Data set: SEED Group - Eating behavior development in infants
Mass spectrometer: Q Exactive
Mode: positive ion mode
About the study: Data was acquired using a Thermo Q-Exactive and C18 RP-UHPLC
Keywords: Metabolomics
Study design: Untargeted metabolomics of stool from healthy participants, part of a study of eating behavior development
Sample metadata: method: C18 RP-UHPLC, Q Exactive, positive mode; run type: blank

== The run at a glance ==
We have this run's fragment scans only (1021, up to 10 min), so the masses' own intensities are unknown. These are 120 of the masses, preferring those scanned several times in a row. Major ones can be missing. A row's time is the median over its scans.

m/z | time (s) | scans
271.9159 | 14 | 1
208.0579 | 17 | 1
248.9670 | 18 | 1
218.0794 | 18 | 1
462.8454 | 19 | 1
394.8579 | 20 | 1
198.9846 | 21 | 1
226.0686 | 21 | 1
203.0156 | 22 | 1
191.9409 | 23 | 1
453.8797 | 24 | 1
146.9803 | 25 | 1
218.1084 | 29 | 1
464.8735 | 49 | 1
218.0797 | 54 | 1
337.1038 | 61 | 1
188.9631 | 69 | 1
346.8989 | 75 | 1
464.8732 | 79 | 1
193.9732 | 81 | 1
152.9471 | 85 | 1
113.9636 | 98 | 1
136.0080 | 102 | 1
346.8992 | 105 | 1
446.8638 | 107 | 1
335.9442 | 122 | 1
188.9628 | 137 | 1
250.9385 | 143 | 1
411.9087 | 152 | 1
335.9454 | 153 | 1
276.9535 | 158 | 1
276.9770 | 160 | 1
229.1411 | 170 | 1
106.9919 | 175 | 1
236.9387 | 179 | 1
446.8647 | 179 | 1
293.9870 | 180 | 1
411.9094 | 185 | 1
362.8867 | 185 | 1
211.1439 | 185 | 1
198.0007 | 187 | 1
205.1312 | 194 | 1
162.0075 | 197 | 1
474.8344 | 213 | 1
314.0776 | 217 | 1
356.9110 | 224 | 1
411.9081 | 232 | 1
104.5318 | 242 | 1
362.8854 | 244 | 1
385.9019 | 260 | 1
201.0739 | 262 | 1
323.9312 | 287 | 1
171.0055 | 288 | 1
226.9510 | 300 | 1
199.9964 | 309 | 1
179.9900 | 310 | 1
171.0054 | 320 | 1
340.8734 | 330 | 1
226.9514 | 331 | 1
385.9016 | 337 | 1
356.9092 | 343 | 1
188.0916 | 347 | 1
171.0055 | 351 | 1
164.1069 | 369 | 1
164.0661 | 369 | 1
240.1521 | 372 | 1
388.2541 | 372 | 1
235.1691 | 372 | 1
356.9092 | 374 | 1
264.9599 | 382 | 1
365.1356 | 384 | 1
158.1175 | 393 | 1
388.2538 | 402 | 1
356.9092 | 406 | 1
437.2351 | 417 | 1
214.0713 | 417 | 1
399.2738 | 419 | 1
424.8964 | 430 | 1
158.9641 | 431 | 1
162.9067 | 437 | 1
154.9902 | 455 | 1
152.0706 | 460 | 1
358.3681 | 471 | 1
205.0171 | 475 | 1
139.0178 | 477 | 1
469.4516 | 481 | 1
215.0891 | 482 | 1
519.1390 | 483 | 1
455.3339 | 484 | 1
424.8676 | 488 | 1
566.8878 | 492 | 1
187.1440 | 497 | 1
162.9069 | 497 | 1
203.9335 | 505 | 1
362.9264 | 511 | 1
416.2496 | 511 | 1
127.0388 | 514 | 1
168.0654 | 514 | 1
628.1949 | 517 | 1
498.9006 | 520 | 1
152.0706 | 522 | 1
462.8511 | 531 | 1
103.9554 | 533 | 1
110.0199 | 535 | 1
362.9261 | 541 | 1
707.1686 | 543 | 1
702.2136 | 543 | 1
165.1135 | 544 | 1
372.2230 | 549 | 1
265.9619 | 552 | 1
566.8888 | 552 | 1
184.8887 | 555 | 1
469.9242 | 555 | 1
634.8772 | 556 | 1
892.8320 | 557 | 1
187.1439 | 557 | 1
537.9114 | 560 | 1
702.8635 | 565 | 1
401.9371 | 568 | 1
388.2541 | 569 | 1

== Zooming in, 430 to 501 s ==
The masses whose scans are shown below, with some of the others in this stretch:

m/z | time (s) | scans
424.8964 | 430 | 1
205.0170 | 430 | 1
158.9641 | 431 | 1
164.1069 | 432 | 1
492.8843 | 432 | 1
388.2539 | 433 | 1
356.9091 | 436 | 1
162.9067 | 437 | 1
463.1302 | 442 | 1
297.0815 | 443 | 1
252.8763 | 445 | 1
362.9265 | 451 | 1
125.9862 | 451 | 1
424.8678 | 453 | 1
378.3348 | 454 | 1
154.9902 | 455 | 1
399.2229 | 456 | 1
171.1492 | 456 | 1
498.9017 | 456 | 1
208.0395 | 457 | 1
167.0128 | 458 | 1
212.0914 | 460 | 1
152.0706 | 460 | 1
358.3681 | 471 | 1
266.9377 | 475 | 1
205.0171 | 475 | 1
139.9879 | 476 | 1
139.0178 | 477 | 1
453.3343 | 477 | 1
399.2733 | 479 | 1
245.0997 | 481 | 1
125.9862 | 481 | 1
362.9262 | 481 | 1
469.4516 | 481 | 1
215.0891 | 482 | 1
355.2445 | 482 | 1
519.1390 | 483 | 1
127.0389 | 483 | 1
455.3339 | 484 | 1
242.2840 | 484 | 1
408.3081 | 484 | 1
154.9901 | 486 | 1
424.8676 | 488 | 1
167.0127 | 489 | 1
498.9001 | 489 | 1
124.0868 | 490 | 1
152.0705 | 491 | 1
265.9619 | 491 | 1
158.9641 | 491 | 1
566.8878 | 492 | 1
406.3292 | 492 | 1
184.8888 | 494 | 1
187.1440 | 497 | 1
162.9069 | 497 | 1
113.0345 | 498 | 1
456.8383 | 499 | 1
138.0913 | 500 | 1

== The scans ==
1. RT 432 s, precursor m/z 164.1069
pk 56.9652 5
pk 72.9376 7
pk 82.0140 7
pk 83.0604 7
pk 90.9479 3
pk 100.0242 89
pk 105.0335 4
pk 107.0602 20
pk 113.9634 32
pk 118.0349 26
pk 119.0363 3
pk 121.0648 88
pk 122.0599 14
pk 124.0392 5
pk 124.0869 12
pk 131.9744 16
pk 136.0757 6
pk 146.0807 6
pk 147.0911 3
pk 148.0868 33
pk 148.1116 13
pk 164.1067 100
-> Ion formula probably C10H14NO+. A better scan would help confirm this.

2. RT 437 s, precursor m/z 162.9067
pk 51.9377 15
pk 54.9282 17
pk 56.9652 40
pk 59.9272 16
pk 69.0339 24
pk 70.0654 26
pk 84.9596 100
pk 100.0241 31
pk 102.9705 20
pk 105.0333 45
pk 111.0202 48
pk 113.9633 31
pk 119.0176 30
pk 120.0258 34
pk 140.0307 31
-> Unknown.

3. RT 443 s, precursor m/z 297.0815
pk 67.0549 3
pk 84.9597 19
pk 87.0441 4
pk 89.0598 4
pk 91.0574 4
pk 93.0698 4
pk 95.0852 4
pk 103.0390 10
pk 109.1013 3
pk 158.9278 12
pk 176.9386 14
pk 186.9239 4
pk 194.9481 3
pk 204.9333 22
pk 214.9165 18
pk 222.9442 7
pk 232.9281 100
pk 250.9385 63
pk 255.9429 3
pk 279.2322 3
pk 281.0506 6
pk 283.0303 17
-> Likely iron adduct ion: FeC10H25O4S+.

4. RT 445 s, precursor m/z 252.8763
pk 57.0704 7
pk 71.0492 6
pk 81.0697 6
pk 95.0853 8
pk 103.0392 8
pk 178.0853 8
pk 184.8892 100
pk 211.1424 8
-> No confident match or formula.

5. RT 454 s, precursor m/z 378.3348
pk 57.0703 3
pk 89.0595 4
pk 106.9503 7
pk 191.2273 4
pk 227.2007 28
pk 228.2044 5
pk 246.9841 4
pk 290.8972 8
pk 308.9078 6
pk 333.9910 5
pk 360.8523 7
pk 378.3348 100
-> Low-mass fragments fit 89.0595 C4H9O2+, 57.0703 C4H9+.

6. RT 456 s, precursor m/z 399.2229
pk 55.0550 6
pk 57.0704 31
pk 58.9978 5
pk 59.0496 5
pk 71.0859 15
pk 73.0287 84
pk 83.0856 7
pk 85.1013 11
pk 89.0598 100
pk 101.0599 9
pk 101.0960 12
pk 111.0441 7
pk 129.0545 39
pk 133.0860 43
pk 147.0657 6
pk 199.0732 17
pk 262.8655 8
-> Ion formula probably C17H35O10+.
Candidates for C17H34O10 [M+H]+, with the chance of each:
  O=C(O)CCOCCOCCOCCOCCOCCOCCOCCO 0.36
  none of these 0.64
Fragment ions:
  m/z 55.0550 C4H7+
  m/z 57.0704 C4H9+
  m/z 59.0496 C3H7O+
  m/z 71.0859 C5H11+
  m/z 73.0287 C3H5O2+
  m/z 83.0856 C6H11+
  m/z 85.1013 C6H13+
  m/z 89.0598 C4H9O2+
  m/z 101.0599 C5H9O2+
  m/z 101.0960 C6H13O+
  m/z 111.0441 C6H7O2+
  m/z 129.0545 C6H9O3+
  m/z 133.0860 C6H13O3+
  m/z 147.0657 C6H11O4+

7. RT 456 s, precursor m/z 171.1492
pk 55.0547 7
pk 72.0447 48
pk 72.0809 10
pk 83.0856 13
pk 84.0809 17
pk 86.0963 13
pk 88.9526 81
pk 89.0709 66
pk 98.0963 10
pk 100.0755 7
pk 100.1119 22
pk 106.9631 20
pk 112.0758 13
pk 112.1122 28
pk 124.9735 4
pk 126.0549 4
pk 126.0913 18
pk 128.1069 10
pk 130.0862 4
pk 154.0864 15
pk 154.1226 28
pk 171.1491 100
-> Ion C9H19N2O+, likely [M+H]+ of C9H18N2O; structure open.
Fragment ions:
  m/z 55.0547 C4H7+
  m/z 72.0447 C3H6NO+
  m/z 72.0809 C4H10N+
  m/z 83.0856 C6H11+
  m/z 84.0809 C5H10N+
  m/z 86.0963 C5H12N+
  m/z 89.0709 C3H9N2O+
  m/z 98.0963 C6H12N+
  m/z 100.0755 C5H10NO+
  m/z 100.1119 C6H14N+
  m/z 112.0758 C6H10NO+
  m/z 112.1122 C7H14N+
  m/z 126.0913 C7H12NO+
  m/z 128.1069 C7H14NO+
  m/z 154.1226 C9H16NO+
  m/z 171.1491 precursor

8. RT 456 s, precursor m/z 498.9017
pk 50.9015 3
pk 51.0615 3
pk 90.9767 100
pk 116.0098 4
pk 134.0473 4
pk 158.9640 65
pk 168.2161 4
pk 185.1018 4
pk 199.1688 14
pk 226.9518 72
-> Likely salt cluster ion.

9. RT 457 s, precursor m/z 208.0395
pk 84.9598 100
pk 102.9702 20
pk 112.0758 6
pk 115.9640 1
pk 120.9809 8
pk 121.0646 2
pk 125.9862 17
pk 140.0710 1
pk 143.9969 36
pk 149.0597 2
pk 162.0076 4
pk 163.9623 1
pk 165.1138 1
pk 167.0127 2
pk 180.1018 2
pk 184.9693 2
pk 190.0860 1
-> Likely calcium adduct ion: CaC7H10N3O2+.

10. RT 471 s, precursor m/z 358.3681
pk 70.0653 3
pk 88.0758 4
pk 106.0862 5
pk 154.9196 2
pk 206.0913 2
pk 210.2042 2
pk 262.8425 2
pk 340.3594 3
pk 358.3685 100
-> Ion formula C22H48NO2+; adduct and structure open. A better scan would help confirm this.

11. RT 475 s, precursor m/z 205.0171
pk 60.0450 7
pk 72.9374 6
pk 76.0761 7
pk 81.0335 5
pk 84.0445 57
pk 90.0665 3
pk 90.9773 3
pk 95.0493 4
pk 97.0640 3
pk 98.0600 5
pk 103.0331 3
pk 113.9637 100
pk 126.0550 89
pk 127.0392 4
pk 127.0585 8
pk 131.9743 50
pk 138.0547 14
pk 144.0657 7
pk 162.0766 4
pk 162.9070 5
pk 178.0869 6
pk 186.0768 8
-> Likely inorganic or metal-containing ion. A better scan would help confirm this.

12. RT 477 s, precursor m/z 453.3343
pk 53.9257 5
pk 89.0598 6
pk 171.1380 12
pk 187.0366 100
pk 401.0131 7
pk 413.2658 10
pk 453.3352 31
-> Formula candidates: C23H50O6P+ 0.13. Low-mass fragments fit 171.1380 C10H19O2+, 89.0598 C4H9O2+.

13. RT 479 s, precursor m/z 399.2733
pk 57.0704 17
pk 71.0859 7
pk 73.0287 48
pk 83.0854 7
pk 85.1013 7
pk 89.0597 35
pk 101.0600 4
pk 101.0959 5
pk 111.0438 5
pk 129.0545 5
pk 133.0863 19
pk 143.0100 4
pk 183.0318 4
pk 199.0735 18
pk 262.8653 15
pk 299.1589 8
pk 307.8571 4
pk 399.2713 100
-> Low-mass fragments fit 133.0863 C6H13O3+, 129.0545 C6H9O3+, 101.0600 C5H9O2+, 89.0597 C4H9O2+, 85.1013 C6H13+, 83.0854 C6H11+, 73.0287 C3H5O2+, 71.0859 C5H11+, 57.0704 C4H9+.

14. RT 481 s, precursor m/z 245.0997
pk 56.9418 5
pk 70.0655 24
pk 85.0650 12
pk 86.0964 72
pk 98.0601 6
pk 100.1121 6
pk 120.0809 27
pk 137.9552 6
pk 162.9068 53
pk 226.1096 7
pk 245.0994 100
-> Low-mass fragments fit 120.0809 C8H10N+, 98.0601 C5H8NO+, 86.0964 C5H12N+, 85.0650 C5H9O+, 70.0655 C4H8N+.

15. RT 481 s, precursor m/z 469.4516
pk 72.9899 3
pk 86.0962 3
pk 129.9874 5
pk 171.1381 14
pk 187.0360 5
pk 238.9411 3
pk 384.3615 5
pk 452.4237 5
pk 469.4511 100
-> Low-mass fragments fit 171.1381 C10H19O2+, 86.0962 C5H12N+.

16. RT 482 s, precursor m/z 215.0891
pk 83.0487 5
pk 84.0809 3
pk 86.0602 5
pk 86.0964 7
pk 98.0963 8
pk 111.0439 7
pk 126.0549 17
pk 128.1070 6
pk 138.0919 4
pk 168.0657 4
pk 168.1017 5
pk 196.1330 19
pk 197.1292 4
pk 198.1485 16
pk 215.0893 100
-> Low-mass fragments fit 168.0657 C8H10NO3+, 138.0919 C8H12NO+, 86.0602 C4H8NO+, 84.0809 C5H10N+.

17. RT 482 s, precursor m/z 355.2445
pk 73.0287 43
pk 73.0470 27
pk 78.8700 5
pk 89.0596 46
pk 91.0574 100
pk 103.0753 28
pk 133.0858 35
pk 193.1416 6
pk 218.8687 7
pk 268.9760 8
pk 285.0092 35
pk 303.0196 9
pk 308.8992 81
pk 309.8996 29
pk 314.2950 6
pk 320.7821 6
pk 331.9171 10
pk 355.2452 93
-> Low-mass fragments fit 133.0858 C6H13O3+, 103.0753 C5H11O2+, 89.0596 C4H9O2+, 73.0287 C3H5O2+.

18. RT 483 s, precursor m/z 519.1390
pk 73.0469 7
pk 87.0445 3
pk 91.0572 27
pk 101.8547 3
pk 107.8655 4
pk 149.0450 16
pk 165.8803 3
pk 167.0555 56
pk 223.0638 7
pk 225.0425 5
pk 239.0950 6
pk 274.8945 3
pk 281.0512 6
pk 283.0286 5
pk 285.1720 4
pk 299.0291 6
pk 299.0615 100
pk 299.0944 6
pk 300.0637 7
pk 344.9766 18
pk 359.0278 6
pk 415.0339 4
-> Likely siloxane background ion.

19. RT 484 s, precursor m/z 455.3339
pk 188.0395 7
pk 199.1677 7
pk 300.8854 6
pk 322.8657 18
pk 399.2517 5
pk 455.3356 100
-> Ion formula C24H48NaO6+; adduct and structure open. This ion alone may not settle the call.

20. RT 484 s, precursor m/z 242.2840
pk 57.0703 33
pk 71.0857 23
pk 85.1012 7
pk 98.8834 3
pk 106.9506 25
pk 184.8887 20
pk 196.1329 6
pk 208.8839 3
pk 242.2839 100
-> Ion formula C16H36N+; adduct and structure open. A better scan would help confirm this.
Fragment ions:
  m/z 57.0703 C4H9+
  m/z 71.0857 C5H11+
  m/z 85.1012 C6H13+
  m/z 242.2839 precursor

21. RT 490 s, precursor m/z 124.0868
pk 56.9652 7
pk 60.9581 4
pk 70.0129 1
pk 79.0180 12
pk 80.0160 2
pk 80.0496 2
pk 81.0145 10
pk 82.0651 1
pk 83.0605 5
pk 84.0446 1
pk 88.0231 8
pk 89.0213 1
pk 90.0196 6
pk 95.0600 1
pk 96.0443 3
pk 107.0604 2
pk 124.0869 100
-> Ion formula probably C6H10N3+.

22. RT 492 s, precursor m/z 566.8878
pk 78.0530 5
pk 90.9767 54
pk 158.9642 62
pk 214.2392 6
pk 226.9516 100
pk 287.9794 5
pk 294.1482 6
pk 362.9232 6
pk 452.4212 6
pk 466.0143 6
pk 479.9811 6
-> Likely salt cluster ion.

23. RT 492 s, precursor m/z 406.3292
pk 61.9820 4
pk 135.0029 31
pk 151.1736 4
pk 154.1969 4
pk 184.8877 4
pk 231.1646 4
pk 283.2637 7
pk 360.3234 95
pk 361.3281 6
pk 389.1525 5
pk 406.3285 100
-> Ion formula probably C23H45NNaO3+. A better scan would help confirm this.
Candidates for C23H45NO3 [M+Na]+, with the chance of each:
  11-(dodecanoylamino)undecanoic acid, CCCCCCCCCCCC(=O)NCCCCCCCCCCC(=O)O 0.12
  none of these 0.88
Fragment ions:
  m/z 283.2637 C18H35O2+
  m/z 360.3234 C22H43NNaO+
  m/z 406.3285 precursor

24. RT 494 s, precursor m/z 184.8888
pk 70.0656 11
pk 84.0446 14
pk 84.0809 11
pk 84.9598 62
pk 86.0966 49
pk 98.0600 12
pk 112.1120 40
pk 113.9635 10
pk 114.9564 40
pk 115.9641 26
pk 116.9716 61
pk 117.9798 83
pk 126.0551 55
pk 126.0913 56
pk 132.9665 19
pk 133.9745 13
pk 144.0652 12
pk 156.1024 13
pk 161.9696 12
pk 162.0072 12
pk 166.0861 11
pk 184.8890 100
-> No confident match or formula.

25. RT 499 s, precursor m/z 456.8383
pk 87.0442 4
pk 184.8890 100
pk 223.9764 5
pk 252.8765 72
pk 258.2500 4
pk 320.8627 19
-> Likely inorganic or metal-containing ion.

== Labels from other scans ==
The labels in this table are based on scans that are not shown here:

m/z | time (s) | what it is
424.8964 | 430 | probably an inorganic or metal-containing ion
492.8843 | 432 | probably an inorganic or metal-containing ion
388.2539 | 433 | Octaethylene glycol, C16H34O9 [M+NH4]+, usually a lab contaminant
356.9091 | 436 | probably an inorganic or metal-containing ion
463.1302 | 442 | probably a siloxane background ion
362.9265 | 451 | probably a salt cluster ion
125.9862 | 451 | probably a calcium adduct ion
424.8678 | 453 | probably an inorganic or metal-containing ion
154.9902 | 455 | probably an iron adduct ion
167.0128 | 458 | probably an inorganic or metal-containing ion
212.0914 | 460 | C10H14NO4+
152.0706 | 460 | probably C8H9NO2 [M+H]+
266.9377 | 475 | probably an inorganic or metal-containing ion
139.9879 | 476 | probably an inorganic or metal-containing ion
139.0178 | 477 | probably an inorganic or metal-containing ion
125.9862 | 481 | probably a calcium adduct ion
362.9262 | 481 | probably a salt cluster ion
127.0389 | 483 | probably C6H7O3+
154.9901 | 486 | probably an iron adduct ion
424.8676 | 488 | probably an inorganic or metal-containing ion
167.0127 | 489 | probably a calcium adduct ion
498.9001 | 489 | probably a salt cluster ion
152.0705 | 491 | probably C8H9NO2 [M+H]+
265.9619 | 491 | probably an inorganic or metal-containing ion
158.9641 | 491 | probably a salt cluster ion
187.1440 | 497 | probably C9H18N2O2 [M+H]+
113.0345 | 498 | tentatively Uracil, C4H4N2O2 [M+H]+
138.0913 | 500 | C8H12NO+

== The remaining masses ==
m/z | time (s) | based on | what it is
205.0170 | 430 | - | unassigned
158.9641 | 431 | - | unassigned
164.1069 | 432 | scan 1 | tentatively C10H14NO+
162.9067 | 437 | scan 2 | unassigned
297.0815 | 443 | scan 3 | probably an iron adduct ion
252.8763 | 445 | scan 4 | unassigned
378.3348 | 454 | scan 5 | unassigned
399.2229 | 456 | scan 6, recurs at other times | tentatively C17H35O10+ (perhaps background, or a peak's tail)
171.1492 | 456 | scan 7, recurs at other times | probably C9H18N2O [M+H]+ (perhaps background, or a peak's tail)
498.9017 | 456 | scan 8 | probably a salt cluster ion
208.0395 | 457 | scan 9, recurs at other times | probably a calcium adduct ion (perhaps background, or a peak's tail)
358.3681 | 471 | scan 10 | probably C22H48NO2+
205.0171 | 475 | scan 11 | probably an inorganic or metal-containing ion
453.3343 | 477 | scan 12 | unassigned
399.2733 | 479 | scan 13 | unassigned
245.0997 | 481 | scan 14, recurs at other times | unassigned (perhaps background, or a peak's tail)
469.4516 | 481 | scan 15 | unassigned
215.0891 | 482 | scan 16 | unassigned
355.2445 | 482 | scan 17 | unassigned
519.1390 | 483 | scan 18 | probably a siloxane background ion
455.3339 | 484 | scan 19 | probably C24H48NaO6+
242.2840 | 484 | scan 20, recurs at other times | probably C16H36N+ (perhaps background, or a peak's tail)
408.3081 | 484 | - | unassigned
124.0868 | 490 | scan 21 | tentatively C6H10N3+
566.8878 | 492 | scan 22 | probably a salt cluster ion
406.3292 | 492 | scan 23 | tentatively C23H45NNaO3+
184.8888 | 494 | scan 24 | unassigned
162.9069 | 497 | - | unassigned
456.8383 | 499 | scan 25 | probably an inorganic or metal-containing ion